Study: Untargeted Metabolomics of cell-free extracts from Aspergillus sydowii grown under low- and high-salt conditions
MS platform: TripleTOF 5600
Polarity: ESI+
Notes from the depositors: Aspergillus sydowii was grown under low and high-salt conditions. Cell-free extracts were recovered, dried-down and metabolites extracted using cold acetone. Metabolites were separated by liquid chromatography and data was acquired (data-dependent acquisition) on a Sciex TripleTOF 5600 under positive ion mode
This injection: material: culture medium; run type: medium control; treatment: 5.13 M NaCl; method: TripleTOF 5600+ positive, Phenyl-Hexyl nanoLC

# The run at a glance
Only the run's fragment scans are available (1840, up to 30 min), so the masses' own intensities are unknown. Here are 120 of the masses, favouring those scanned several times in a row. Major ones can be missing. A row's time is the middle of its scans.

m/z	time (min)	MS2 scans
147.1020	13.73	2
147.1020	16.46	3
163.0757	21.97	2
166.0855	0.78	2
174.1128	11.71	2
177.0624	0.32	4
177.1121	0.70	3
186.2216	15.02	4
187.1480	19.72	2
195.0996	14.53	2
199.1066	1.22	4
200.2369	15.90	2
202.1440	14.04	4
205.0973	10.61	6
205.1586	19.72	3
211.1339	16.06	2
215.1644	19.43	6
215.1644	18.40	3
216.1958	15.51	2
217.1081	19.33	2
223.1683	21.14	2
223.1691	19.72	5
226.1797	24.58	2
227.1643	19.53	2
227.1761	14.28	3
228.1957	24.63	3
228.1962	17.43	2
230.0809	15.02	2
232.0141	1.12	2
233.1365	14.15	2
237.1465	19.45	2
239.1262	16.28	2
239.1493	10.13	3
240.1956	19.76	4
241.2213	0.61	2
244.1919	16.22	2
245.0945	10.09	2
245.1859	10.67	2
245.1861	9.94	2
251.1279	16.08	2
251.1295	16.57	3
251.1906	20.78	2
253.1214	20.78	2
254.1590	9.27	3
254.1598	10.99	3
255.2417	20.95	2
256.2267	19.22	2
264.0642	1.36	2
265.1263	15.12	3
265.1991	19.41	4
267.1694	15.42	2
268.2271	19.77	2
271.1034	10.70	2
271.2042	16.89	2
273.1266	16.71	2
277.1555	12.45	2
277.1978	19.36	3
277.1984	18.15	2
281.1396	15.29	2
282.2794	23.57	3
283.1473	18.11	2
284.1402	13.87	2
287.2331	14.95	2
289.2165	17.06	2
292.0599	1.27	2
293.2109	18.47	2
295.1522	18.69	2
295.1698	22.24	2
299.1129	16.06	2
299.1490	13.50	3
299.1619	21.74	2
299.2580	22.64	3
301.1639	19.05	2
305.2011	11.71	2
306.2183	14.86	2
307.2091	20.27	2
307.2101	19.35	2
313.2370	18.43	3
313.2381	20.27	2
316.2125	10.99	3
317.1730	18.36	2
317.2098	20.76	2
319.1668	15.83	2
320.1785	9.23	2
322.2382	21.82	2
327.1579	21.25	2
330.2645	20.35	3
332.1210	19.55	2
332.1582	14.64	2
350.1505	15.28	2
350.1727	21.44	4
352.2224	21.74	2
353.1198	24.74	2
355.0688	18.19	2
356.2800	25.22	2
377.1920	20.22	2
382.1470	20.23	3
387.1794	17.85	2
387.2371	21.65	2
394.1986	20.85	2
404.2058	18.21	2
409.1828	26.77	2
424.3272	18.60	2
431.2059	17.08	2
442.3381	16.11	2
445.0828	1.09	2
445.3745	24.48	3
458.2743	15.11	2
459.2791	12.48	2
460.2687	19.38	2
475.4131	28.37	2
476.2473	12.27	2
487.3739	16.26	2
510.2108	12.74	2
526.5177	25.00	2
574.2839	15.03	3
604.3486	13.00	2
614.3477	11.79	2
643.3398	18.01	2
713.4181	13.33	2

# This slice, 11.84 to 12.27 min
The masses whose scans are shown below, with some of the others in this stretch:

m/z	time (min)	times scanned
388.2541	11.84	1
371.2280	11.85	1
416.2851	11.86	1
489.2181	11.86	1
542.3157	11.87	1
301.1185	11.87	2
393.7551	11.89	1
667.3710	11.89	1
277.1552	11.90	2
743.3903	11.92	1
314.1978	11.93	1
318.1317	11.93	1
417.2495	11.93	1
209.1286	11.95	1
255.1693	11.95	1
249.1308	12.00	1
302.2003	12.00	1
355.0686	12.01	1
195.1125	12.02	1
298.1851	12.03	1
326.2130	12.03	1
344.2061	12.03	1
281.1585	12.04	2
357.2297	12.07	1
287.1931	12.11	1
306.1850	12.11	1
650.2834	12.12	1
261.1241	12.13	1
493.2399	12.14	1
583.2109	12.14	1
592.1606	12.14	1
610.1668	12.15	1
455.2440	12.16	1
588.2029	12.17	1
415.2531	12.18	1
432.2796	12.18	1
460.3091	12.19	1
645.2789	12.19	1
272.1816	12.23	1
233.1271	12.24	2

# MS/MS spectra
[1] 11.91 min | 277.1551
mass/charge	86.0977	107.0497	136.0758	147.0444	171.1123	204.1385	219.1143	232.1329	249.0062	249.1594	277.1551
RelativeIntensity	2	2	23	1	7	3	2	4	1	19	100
Cyclo(Tyr-Leu), C15H20N2O3, [M+H]+, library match (level 2). SMILES CC(C)CC1NC(=O)C(Cc2ccc(O)cc2)NC1=O Isomers are not excluded. Belongs to Organic acids and derivatives / Carboxylic acids and derivatives.
Peaks: 277.1551 = C15H21N2O3+ precursor; 249.1594 = C14H21N2O2+ loss of CO; 232.1329 = C14H18NO2+ loss of CH3NO; 171.1123 = C8H15N2O2+; 136.0758 = C8H10NO+; 107.0497 = C7H7O+; 86.0977 = C5H12N+

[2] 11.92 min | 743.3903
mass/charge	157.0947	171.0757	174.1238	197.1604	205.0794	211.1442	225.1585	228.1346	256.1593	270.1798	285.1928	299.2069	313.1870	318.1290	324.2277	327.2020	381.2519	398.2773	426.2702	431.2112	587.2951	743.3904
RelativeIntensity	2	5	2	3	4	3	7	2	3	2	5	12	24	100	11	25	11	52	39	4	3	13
Formula: undetermined. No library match.

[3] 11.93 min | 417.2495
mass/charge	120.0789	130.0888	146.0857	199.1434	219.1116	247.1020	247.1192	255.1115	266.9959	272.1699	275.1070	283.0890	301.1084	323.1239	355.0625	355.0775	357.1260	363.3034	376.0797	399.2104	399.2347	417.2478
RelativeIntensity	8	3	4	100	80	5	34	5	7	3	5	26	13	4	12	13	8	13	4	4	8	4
Ion formula probably C22H33N4O4+. (p = 0.59).
Peaks: 417.2478 = C22H33N4O4+ precursor; 247.1192 = C12H15N4O2+; 219.1116 = C12H15N2O2+; 199.1434 = C10H19N2O2+

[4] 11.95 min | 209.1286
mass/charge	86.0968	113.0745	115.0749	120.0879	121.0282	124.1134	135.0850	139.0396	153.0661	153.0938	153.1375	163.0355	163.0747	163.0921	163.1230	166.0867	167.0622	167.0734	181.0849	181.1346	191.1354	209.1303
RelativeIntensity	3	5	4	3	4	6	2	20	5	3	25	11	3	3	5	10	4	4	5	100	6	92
Ion formula probably C11H17N2O2+. (p = 0.85).
Peaks: 209.1303 = C11H17N2O2+ precursor; 181.1346 = C10H17N2O+ loss of CO; 166.0867 = C9H12NO2+ loss of C2H5N; 163.1230 = C10H15N2+ loss of CH2O2; 153.1375 = C9H17N2+ loss of C2O2; 153.0661 = C7H9N2O2+ loss of C4H8; 124.1134 = C8H14N+ loss of C3H3NO2

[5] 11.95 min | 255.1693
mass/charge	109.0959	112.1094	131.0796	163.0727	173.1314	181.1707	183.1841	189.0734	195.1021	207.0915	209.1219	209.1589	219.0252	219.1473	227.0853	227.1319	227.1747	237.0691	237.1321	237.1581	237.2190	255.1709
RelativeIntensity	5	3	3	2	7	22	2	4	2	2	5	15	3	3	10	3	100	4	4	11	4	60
Neutral losses: H2O to 237.1581, CO to 227.1747, C2H2O3 to 181.1707. Tentative formulas, best first: C13H23N2O3+ 0.77. If right, neutral C13H22N2O3, [M+H]+. If C13H23N2O3+: assigned ions: 237.1581 C13H21N2O2+, 227.1747 C12H23N2O2+, 181.1707 C11H21N2+. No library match.

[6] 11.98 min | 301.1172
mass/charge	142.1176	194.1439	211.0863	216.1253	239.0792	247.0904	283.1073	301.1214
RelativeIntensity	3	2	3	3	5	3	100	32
[M+H]+ of C16H16N2O4; best candidate, uncertain: 3,4,5-trihydroxy-1-(9H-pyrido[3,4-b]indol-1-yl)pentan-1-one, O=C(CC(O)C(O)CO)c1nccc2c1[nH]c1ccccc12. (p = 0.60). Class: Harmala alkaloids.
Ranked candidates for C16H16N2O4 [M+H]+: 3,4,5-trihydroxy-1-(9H-pyrido[3,4-b]indol-1-yl)pentan-1-one, O=C(CC(O)C(O)CO)c1nccc2c1[nH]c1ccccc12: 0.60; 3,4,5-trihydroxy-2-(9H-pyrido[3,4-b]indol-1-yl)pentanal, O=CC(c1nccc2c1[nH]c1ccccc12)C(O)C(O)CO: 0.03; other: 0.37
Peaks: 301.1214 = C16H17N2O4+ precursor; 283.1073 = C16H15N2O3+ loss of H2O

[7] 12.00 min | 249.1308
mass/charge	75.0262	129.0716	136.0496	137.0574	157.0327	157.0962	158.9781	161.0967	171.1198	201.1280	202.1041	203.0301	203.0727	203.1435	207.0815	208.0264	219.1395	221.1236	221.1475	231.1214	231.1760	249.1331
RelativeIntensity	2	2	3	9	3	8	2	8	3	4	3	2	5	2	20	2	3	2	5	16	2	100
Neutral losses: H2O to 231.1214, CH4S to 201.1280. Formula: undetermined. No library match.

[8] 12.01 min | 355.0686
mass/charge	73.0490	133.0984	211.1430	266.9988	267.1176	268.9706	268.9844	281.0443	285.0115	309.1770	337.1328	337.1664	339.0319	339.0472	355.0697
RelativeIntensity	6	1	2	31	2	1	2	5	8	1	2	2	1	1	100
Reads as siloxane background ion. (p = 0.95)

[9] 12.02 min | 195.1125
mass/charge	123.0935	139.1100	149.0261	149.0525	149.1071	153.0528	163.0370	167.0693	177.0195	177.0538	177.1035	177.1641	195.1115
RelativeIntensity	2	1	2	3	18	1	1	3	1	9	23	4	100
Ion formula C10H15N2O2+; adduct and structure open. This scan alone may not settle the call. (p = 0.96).
Peaks: 195.1115 = C10H15N2O2+ precursor; 177.1035 = C10H13N2O+ loss of H2O; 149.1071 = C9H13N2+ loss of CH2O2; 123.0935 = C7H11N2+ loss of C3H4O2

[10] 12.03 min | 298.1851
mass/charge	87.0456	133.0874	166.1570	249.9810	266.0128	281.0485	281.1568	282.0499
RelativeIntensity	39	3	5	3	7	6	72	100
Ion formula probably C12H28NO7+. This ion alone may not settle the call.

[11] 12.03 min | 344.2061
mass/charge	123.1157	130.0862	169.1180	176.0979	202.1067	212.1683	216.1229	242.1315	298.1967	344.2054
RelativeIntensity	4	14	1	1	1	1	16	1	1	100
Tentative formulas, best first: C17H30NO6+ 0.81. If right, neutral C17H29NO6, [M+H]+. If C17H30NO6+: assigned ions: 216.1229 C10H18NO4+, 202.1067 C9H16NO4+, 130.0862 C6H12NO2+, 123.1157 C9H15+. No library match.

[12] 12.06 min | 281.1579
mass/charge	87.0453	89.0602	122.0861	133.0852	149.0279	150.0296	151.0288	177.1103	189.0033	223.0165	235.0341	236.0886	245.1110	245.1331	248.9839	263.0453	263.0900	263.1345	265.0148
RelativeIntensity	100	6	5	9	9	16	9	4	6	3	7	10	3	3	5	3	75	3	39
By mass alone: 89.0602 C4H9O2+, 87.0453 C4H7O2+. Formula: undetermined. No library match.

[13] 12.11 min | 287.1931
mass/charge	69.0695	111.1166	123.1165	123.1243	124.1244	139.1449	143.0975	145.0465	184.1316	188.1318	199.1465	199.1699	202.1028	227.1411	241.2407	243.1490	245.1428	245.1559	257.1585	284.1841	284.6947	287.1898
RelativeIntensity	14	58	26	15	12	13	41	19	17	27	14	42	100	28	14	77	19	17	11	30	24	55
By mass alone: 69.0695 C5H9+. Formula: undetermined. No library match.

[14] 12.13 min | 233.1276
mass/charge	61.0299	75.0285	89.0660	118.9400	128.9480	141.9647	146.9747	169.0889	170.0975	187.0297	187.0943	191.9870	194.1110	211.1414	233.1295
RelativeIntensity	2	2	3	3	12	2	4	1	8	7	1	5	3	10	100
By mass alone: 170.0975 C12H12N+, 61.0299 C2H5O2+. Formula: undetermined. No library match.

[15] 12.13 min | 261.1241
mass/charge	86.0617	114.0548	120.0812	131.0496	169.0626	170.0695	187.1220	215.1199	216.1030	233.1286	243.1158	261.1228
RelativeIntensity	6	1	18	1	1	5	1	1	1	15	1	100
Ion formula C14H17N2O3+; adduct and structure open. (p = 1.00). Class: Carboxylic acids and derivatives.
Peaks: 261.1228 = C14H17N2O3+ precursor; 233.1286 = C13H17N2O2+ loss of CO; 216.1030 = C13H14NO2+ loss of CH3NO; 215.1199 = C13H15N2O+ loss of CH2O2; 131.0496 = C9H7O+; 120.0812 = C8H10N+; 86.0617 = C4H8NO+

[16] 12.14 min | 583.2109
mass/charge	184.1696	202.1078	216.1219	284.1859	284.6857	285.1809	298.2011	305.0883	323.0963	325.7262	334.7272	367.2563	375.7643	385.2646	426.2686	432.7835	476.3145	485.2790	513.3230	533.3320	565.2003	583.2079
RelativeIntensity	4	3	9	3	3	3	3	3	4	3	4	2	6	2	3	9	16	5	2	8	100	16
Neutral losses: H2O to 565.2003. Tentative formulas, best first: C26H35N2O13+ 0.13. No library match.

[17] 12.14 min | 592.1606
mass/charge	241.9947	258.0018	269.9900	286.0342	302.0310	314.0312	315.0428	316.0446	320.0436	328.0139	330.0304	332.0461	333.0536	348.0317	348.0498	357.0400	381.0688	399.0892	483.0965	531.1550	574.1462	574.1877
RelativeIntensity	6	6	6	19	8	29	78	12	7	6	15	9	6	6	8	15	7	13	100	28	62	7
Tentative formulas, best first: C34H26NO9+ 0.52. If C34H26NO9+: assigned ions: 574.1462 C34H24NO8+, 399.0892 C24H15O6+, 348.0498 C19H10NO6+, 320.0436 C14H10NO8+, 314.0312 C15H8NO7+, 302.0310 C14H8NO7+, 286.0342 C14H8NO6+. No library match.

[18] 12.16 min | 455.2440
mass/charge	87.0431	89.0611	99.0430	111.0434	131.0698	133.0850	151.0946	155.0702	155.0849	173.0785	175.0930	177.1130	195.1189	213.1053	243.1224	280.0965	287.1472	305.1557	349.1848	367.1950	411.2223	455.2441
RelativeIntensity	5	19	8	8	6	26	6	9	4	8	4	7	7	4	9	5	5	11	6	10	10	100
By mass alone: 89.0611 C4H9O2+, 87.0431 C4H7O2+. Formula: undetermined. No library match.

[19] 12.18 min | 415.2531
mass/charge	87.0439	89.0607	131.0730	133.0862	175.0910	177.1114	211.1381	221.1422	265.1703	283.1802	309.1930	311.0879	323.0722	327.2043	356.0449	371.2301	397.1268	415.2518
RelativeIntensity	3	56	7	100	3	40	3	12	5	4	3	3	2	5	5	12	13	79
[M+H]+ of Nonaethylene glycol (C18H38O10); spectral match. OCCOCCOCCOCCOCCOCCOCCOCCOCCO. (Organooxygen compounds).
Peaks: 415.2518 = C18H39O10+ precursor; 371.2301 = C16H35O9+ loss of C2H4O; 327.2043 = C14H31O8+ (piece *OCCOCCOCCOCCOCCOCCOCCO); 309.1930 = C14H29O7+ (piece *CCOCCOCCOCCOCCOCCOCCO); 177.1114 = C8H17O4+ (piece *CCOCCOCCOCCO); 133.0862 = C6H13O3+ (piece *CCOCCOCCO); 89.0607 = C4H9O2+ (piece *CCOCCO); 87.0439 = C4H7O2+

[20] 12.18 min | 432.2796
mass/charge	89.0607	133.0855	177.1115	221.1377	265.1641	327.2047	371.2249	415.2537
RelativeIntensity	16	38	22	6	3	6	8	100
Appears at about the same time as scan 19, and together they fit one molecule, C18H38O10, as [M+H]+ there and [M+NH4]+ here. Likely Nonaethylene glycol, OCCOCCOCCOCCOCCOCCOCCOCCOCCO (C18H38O10, [M+NH4]+). (p = 0.86). Class: Organooxygen compounds.
Ranked candidates for C18H38O10 [M+NH4]+: Nonaethylene glycol, OCCOCCOCCOCCOCCOCCOCCOCCOCCO: 0.86; other: 0.14
Peaks: 415.2537 = C18H39O10+ loss of NH3; 371.2249 = C16H35O9+ (piece *OCCOCCOCCOCCOCCOCCOCCOCCO); 221.1377 = C10H21O5+ (piece *CCOCCOCCOCCOCCO); 177.1115 = C8H17O4+ (piece *CCOCCOCCOCCO); 133.0855 = C6H13O3+ (piece *CCOCCOCCO); 89.0607 = C4H9O2+ (piece *CCOCCO)

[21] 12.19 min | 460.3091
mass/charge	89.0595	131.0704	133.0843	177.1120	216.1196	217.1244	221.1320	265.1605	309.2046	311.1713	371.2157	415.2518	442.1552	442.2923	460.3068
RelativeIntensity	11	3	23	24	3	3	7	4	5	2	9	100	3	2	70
Neutral losses: C2H7N to 415.2518. By mass alone: 89.0595 C4H9O2+. Formula: undetermined. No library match.

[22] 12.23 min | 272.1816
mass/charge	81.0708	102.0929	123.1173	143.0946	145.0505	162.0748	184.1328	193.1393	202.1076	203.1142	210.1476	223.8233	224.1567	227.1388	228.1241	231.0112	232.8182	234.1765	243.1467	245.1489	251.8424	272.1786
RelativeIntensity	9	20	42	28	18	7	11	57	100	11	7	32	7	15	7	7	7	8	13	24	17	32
By mass alone: 123.1173 C9H15+, 102.0929 C5H12NO+, 81.0708 C6H9+. Formula: undetermined. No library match.

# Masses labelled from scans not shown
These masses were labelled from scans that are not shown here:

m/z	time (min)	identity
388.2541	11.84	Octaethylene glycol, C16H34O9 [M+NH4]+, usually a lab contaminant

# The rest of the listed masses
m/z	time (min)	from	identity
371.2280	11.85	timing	probably [M+H]+ of the molecule that gives 388.2541 (Octaethylene glycol), usually a lab contaminant
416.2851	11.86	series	probably a PEG-type polymer or detergent, in a series 44.026 Da apart in neutral mass
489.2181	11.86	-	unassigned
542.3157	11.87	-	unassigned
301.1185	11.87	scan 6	tentatively 3,4,5-trihydroxy-1-(9H-pyrido[3,4-b]indol-1-yl)pentan-1-one, C16H16N2O4 [M+H]+
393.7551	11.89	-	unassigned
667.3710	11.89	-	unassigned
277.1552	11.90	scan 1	putatively Cyclo(Tyr-Leu) or an isomer, C15H20N2O3 [M+H]+
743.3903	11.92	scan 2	unassigned
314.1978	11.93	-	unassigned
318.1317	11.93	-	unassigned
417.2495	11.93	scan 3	tentatively C22H33N4O4+
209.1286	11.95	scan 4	tentatively C11H17N2O2+
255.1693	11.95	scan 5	unassigned
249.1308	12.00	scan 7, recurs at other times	unassigned (perhaps background, or a peak's tail)
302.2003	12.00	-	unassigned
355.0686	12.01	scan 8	probably a siloxane background ion
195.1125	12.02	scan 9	probably C10H15N2O2+
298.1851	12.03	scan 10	tentatively C12H28NO7+
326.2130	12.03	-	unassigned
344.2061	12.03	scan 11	unassigned
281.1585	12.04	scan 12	unassigned
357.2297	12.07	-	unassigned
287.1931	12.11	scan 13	unassigned
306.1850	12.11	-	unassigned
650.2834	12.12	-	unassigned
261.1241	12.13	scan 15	C14H17N2O3+
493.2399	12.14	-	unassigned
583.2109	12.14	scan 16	unassigned
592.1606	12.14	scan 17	unassigned
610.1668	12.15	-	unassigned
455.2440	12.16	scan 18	unassigned
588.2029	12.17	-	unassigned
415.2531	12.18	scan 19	putatively Nonaethylene glycol, C18H38O10 [M+H]+, usually a lab contaminant
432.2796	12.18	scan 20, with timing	probably [M+NH4]+ of the molecule that gives 415.2531 (putatively Nonaethylene glycol), usually a lab contaminant
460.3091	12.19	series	probably a PEG-type polymer or detergent, in a series 44.026 Da apart in neutral mass
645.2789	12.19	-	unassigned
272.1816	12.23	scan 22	unassigned
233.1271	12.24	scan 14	unassigned

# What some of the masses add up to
- At 11.84 min, 2 masses probably come from one molecule, Octaethylene glycol (C16H34O9), usually a lab contaminant: 388.2541 [M+NH4]+ and 371.2280 [M+H]+.
- At 12.18 min, 2 masses probably come from one molecule, putatively Nonaethylene glycol (C18H38O10), usually a lab contaminant: 415.2531 [M+H]+ and 432.2796 [M+NH4]+.